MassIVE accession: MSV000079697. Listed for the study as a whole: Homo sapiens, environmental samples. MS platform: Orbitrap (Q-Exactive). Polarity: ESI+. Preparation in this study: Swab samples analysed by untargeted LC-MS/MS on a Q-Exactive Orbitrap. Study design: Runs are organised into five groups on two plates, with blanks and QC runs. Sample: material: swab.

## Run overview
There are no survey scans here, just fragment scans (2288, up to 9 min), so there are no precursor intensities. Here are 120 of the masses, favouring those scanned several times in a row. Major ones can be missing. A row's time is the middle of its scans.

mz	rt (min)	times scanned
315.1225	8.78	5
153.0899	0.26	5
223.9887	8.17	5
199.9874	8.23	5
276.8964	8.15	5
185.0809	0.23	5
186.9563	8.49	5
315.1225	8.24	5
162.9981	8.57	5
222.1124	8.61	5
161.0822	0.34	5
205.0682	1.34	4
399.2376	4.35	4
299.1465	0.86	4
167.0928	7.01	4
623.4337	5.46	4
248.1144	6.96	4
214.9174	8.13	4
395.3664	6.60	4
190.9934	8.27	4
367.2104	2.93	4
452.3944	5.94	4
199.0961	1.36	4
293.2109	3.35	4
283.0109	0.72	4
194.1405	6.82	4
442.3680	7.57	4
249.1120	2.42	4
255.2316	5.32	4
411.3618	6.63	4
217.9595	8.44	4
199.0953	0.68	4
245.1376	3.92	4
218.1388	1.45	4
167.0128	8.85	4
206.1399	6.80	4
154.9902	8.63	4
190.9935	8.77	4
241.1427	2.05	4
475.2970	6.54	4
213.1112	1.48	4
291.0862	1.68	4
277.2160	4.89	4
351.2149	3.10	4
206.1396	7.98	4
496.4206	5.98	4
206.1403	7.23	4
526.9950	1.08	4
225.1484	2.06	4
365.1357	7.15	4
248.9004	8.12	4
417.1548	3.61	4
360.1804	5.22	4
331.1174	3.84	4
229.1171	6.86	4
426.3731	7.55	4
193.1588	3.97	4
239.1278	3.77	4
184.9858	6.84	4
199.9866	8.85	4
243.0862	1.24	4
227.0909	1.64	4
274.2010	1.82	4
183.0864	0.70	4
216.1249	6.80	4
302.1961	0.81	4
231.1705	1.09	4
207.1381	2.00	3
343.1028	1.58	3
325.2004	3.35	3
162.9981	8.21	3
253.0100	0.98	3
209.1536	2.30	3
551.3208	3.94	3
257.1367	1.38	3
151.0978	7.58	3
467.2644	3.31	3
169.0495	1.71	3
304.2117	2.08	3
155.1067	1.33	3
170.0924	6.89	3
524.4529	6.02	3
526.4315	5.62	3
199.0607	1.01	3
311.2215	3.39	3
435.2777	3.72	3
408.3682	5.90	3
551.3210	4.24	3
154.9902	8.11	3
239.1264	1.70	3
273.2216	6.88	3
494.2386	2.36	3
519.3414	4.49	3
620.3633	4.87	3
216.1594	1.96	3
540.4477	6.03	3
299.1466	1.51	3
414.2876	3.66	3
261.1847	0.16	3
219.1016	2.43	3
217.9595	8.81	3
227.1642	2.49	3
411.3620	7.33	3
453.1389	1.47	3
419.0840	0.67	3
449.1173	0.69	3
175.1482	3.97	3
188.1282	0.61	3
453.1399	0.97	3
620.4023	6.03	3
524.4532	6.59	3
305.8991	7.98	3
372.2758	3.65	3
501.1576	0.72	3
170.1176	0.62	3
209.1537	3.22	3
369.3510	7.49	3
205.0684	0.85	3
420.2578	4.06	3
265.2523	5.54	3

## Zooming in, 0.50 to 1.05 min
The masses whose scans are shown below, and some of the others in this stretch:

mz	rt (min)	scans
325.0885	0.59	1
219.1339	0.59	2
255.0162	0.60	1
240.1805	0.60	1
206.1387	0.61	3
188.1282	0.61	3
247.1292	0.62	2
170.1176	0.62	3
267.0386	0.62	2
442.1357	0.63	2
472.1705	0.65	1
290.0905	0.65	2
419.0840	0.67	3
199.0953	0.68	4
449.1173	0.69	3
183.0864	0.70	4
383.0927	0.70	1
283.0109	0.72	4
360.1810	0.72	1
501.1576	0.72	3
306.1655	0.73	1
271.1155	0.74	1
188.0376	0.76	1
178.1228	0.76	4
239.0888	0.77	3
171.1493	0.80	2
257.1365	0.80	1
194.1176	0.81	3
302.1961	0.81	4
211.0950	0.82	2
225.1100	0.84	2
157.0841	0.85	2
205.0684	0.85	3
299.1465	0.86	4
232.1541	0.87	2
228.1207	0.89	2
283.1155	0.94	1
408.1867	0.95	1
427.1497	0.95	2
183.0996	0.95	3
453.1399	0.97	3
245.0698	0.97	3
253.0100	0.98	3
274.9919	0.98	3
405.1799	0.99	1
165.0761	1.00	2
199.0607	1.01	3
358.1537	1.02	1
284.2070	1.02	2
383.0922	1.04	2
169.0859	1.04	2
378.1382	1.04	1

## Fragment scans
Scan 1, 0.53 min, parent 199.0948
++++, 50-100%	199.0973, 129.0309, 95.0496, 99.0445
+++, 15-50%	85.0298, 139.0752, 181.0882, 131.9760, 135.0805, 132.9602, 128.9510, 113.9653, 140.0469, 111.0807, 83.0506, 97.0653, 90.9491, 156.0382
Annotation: Precursor loses C2H4O2 to 139.0752. Low-mass fragments fit 111.0807 C7H11O+.

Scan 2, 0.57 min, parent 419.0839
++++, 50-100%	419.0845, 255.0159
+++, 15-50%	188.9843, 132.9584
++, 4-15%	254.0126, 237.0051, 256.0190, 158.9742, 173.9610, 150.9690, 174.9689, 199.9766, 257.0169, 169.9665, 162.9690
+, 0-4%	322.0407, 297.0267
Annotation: Tentative formulas, best first: C12H20N4NaO9S+ 0.24.

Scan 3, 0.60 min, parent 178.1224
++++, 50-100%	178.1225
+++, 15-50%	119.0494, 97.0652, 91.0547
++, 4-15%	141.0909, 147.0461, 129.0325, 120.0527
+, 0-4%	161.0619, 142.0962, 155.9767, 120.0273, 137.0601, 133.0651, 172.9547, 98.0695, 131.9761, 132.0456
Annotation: Tentative composition C11H16NO+.
Peak formulas, by exact mass:
- 91.0547 C7H7+ loss of C4H9NO
- 97.0652 C6H9O+ loss of C5H7N
- 119.0494 C8H7O+ loss of C3H9N
- 133.0651 C9H9O+ loss of C2H7N
- 178.1225 C11H16NO+ (precursor)

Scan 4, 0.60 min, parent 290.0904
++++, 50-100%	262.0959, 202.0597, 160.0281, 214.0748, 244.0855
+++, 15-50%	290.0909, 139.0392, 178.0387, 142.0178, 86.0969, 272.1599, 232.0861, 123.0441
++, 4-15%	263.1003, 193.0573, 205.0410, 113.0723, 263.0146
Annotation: Likely metal adduct ion.

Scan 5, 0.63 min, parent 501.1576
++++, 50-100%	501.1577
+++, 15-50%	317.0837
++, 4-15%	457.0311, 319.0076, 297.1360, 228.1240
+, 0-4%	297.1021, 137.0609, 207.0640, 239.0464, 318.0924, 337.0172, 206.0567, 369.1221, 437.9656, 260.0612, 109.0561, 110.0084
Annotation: The ion is C20H30NaO13+. This scan alone may not settle the call.

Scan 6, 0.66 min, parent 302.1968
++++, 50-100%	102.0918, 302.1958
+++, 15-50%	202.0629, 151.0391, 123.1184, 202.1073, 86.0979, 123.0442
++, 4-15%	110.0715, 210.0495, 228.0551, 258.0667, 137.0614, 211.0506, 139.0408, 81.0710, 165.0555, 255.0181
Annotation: Tentative composition C15H28NO5+.
Ranked candidates for C15H27NO5 [M+H]+:
- CCON1C(C)(C)CC(OC(=O)CCC(=O)O)CC1(C)C, p=7%
- CC1(C)CC(OC(=O)CCC(=O)O)CC(C)(C)N1CCO, p=4%
- other, p=89%
Peak formulas, by exact mass:
- 102.0918 C5H12NO+
- 123.0442 C7H7O2+
- 151.0391 C8H7O3+
- 165.0555 C9H9O3+
- 202.1073 C9H16NO4+ loss of C6H12O
- 302.1958 C15H28NO5+ (precursor)

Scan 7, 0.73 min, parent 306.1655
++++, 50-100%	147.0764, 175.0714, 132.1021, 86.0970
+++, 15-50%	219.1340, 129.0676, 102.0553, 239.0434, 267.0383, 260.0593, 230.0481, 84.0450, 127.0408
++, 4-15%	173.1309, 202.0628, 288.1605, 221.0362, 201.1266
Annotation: C12H24N3O6+; most likely C12H23N3O6 as [M+H]+. No structure assigned.
Ranked candidates for C12H23N3O6 [M+H]+:
- Ser-Ser-Leu, CC(C)CC(NC(=O)C(CO)NC(=O)C(N)CO)C(=O)O, p=49%
- Ser-Ser-Ile, CCC(C)C(NC(=O)C(CO)NC(=O)C(N)CO)C(=O)O, p=10%
- other, p=41%
Peak formulas, by exact mass:
- 84.0450 C4H6NO+
- 86.0970 C5H12N+
- 102.0553 C4H8NO2+
- 132.1021 C6H14NO2+ loss of C6H10N2O4
- 147.0764 C5H11N2O3+ loss of C7H13NO3
- 175.0714 C6H11N2O4+ loss of C6H13NO2
- 219.1340 C9H19N2O4+ loss of C3H5NO2

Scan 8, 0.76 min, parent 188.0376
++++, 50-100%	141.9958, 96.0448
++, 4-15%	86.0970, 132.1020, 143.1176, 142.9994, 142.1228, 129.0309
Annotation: C7H10NO3S+; most likely C7H9NO3S as [M+H]+. No structure assigned.
Peak formulas, by exact mass:
- 96.0448 C5H6NO+ loss of C2H4O2S
- 141.9958 C5H4NO2S+ loss of C2H6O

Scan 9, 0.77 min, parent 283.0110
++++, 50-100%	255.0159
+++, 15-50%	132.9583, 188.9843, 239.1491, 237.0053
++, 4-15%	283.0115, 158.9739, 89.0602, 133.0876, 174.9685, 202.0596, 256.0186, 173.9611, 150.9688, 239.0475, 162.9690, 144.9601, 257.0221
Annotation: Precursor loses CO to 255.0159, CH2O2 to 237.0053, C5H8O4 to 150.9688. Low-mass fragments fit 89.0602 C4H9O2+.

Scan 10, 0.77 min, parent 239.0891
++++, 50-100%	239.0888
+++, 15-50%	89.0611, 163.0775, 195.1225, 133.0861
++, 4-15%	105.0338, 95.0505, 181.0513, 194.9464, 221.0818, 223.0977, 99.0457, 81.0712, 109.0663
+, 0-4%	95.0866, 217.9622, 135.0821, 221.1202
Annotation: The ion is C10H16NaO5+. This scan alone may not settle the call.

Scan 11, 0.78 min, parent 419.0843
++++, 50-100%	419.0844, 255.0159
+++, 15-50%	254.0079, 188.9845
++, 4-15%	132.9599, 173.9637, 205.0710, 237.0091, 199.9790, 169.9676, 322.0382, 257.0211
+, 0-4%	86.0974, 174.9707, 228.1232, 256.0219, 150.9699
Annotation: Tentative formulas, best first: C12H20N4NaO9S+ 0.19.

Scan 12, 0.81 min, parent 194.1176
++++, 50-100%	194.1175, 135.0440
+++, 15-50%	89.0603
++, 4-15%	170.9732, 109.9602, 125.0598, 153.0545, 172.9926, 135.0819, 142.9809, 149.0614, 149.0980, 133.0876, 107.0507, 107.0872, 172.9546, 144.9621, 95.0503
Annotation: The ion is C11H16NO2+.

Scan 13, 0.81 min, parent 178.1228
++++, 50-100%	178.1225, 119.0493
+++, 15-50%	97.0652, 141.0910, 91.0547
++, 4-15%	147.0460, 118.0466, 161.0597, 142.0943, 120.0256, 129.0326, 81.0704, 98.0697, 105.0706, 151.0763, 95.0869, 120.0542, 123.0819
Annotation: Tentative composition C11H16NO+.
Peak formulas, by exact mass:
- 81.0704 C6H9+ loss of C5H7NO
- 91.0547 C7H7+ loss of C4H9NO
- 97.0652 C6H9O+ loss of C5H7N
- 105.0706 C8H9+ loss of C3H7NO
- 119.0493 C8H7O+ loss of C3H9N
- 178.1225 C11H16NO+ (precursor)

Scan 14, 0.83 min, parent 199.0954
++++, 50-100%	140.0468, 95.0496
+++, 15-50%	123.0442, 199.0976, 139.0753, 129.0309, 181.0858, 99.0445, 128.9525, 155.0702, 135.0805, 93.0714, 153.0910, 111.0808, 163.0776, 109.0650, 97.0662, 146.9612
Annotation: Tentative composition C10H15O4+. This scan alone may not settle the call.
Peak formulas, by exact mass:
- 95.0496 C6H7O+ loss of C4H8O3
- 99.0445 C5H7O2+ loss of C5H8O2
- 109.0650 C7H9O+ loss of C3H6O3
- 111.0808 C7H11O+ loss of C3H4O3
- 123.0442 C7H7O2+ loss of C3H8O2
- 135.0805 C9H11O+ loss of CH2O2 + H2O
- 139.0753 C8H11O2+ loss of C2H4O2
- 140.0468 C7H8O3+•
- 153.0910 C9H13O2+ loss of CH2O2
- 155.0702 C8H11O3+ loss of C2H4O
- 181.0858 C10H13O3+ loss of H2O
- 199.0976 C10H15O4+ (precursor)

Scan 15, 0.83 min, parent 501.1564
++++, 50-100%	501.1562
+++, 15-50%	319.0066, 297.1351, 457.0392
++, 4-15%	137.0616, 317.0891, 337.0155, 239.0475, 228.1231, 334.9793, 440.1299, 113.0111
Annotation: The ion is C20H30NaO13+. This scan alone may not settle the call.

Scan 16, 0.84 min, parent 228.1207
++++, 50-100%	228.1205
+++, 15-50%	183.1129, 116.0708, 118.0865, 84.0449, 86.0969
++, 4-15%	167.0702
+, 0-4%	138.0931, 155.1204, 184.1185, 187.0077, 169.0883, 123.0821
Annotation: The ion is C9H19NNaO4+. This ion alone may not settle the call.
Peak formulas, by exact mass:
- 84.0449 C4H6NO+
- 86.0969 C5H12N+ loss of C4H7NaO4
- 116.0708 C5H10NO2+ loss of C4H9NaO2
- 118.0865 C5H12NO2+ loss of C4H7NaO2
- 228.1205 C9H19NNaO4+ (precursor)

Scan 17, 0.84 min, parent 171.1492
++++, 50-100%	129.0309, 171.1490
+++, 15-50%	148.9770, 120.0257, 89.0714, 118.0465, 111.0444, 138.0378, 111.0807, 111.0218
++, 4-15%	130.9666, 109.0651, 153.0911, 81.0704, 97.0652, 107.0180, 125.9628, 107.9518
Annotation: C9H19N2O+; most likely C9H18N2O as [M+H]+. No structure assigned. Much of the strong signal is not assigned to this ion.

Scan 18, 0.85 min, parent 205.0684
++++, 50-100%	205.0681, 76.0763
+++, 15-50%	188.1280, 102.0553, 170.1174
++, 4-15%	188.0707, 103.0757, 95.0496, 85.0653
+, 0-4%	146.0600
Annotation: The ion is C6H14NaO6+. This ion alone may not settle the call. Much of the strong signal is not assigned to this ion.

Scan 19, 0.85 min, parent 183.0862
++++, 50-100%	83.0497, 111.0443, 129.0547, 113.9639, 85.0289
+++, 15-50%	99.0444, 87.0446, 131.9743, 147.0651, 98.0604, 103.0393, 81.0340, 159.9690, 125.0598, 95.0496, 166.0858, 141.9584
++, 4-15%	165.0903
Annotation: Likely Mannitol, OCC(O)C(O)C(O)C(O)CO or a close isomer (C6H14O6, [M+H]+).
Peak formulas, by exact mass:
- 81.0340 C5H5O+
- 83.0497 C5H7O+
- 85.0289 C4H5O2+
- 87.0446 C4H7O2+
- 99.0444 C5H7O2+
- 103.0393 C4H7O3+
- 111.0443 C6H7O2+
- 129.0547 C6H9O3+ loss of 3 H2O
- 147.0651 C6H11O4+ loss of 2 H2O

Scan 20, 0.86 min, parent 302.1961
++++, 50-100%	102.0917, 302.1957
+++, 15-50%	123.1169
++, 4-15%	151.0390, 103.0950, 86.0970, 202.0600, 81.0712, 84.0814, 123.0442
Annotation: [M+H]+ of C15H27NO5, probably CC1(C)CC(OC(=O)CCC(=O)O)CC(C)(C)N1CCO.
Ranked candidates for C15H27NO5 [M+H]+:
- CC1(C)CC(OC(=O)CCC(=O)O)CC(C)(C)N1CCO, p=71%
- other, p=29%
Peak formulas, by exact mass:
- 84.0814 C5H10N+ tetrahydropyridinium (piperidine type)
- 86.0970 C5H12N+
- 102.0917 C5H12NO+
- 123.0442 C7H7O2+
- 123.1169 C9H15+ loss of C6H13NO5
- 151.0390 C8H7O3+
- 302.1957 C15H28NO5+ (precursor)

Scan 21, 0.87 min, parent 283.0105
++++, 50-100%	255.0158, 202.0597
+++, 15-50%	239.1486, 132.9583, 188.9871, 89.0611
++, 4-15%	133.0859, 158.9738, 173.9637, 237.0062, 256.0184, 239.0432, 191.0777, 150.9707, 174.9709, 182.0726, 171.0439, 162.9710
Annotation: Precursor loses CO to 255.0158, CH2O2 to 237.0062.

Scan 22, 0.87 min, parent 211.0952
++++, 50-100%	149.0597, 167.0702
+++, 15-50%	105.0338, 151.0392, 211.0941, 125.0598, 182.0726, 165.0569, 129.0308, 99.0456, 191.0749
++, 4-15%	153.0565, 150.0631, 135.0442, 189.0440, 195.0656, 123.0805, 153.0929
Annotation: Tentative composition C9H16NaO4+. This scan alone may not settle the call.

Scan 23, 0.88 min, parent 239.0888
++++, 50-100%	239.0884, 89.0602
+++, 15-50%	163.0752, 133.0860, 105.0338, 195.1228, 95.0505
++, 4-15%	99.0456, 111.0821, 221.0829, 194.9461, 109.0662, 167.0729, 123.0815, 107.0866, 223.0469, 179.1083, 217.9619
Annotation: C10H16NaO5+; most likely C10H16O5 as [M+Na]+. No structure assigned. This scan alone may not settle the call.
Peak formulas, by exact mass:
- 89.0602 C4H9O2+ loss of C6H7NaO3
- 105.0338 C7H5O+
- 107.0866 C8H11+ loss of C2H5NaO5
- 133.0860 C6H13O3+ loss of C4H3NaO2
- 163.0752 C10H11O2+
- 239.0884 C10H16NaO5+ (precursor)

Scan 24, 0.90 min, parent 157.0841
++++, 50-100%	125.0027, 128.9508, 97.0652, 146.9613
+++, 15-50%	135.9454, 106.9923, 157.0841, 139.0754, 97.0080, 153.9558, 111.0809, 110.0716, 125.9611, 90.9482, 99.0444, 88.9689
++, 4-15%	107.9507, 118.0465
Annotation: Tentative composition C6H14NaO3+. The call may need more than this one scan. Much of the strong signal is not assigned to this ion.

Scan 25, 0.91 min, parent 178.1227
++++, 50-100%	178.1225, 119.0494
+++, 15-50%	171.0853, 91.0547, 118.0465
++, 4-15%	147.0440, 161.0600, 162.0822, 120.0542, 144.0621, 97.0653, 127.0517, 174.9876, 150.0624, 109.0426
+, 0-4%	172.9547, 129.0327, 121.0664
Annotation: The ion is C11H16NO+.

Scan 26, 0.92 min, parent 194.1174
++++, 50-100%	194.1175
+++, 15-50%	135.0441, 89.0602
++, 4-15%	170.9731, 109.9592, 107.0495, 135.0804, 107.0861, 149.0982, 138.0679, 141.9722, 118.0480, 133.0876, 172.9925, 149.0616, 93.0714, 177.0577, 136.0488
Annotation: The ion is C11H16NO2+.
Peak formulas, by exact mass:
- 107.0495 C7H7O+ loss of C4H9NO
- 107.0861 C8H11+ loss of C3H5NO2
- 135.0441 C8H7O2+ loss of C3H9N
- 135.0804 C9H11O+ loss of C2H5NO
- 138.0679 C8H10O2+•
- 194.1175 C11H16NO2+ (precursor)

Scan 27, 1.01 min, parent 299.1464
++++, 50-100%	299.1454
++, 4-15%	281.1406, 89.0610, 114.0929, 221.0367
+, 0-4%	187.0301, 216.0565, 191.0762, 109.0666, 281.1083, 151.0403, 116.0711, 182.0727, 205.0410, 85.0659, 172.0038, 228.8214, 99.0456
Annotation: Tentative composition C13H24NaO6+. This scan alone may not settle the call.

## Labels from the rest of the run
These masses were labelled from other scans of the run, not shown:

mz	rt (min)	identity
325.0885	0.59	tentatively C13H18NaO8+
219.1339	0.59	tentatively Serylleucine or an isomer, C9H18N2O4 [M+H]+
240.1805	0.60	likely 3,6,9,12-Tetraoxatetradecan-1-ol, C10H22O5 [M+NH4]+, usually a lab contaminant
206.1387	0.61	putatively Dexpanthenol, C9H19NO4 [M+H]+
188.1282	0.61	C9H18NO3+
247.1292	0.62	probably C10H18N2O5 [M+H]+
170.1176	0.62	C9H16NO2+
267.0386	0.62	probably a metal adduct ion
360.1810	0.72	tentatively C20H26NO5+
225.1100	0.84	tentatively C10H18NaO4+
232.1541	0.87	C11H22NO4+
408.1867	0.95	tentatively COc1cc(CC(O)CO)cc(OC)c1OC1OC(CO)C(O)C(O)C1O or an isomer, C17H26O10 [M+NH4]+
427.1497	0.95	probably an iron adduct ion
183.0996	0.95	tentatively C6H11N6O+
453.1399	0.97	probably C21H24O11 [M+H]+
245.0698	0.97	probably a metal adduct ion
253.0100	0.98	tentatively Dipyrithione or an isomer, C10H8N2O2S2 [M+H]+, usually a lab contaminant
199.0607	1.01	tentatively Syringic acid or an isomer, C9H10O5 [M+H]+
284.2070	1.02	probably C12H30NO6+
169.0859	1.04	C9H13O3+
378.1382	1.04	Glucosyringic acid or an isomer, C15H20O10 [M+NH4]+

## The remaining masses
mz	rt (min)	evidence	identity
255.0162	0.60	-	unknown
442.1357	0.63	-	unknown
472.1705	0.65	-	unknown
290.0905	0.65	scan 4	probably a metal adduct ion
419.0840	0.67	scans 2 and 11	unknown
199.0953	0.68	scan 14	tentatively C10H15O4+
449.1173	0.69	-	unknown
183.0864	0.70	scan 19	likely Mannitol or an isomer, C6H14O6 [M+H]+
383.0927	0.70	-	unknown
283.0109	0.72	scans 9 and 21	unknown
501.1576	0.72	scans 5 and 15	probably C20H30NaO13+
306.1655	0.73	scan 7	probably C12H23N3O6 [M+H]+
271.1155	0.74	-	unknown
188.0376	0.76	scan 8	probably C7H9NO3S [M+H]+
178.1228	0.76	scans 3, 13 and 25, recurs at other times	tentatively C11H16NO+ (perhaps background, or a peak's tail)
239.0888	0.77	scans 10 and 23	probably C10H16O5 [M+Na]+
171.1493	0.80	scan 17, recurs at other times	probably C9H18N2O [M+H]+ (the spectrum may be mixed) (perhaps background, or a peak's tail)
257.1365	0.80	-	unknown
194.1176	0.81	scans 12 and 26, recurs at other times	probably C11H16NO2+ (perhaps background, or a peak's tail)
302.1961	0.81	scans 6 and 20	likely CC1(C)CC(OC(=O)CCC(=O)O)CC(C)(C)N1CCO, C15H27NO5 [M+H]+, usually a lab contaminant
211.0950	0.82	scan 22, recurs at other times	tentatively C9H16NaO4+ (perhaps background, or a peak's tail)
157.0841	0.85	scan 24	tentatively C6H14NaO3+ (the spectrum may be mixed)
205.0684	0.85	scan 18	probably C6H14NaO6+ (the spectrum may be mixed)
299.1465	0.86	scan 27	tentatively C13H24NaO6+
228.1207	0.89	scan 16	probably C9H19NNaO4+
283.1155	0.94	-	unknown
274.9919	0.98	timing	probably [M+Na]+ of the molecule that gives 253.0100 (tentatively Dipyrithione or an isomer), usually a lab contaminant
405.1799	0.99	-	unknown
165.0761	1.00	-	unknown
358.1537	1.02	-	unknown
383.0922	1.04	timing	probably [M+Na]+ of the molecule that gives 378.1382 (Glucosyringic acid or an isomer)

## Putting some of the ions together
- At 0.98 min, 2 masses probably come from one molecule, tentatively Dipyrithione or an isomer (C10H8N2O2S2), usually a lab contaminant: 253.0100 [M+H]+ and 274.9919 [M+Na]+.
- At 1.04 min, 2 masses probably come from one molecule, Glucosyringic acid or an isomer (C15H20O10): 378.1382 [M+NH4]+ and 383.0922 [M+Na]+.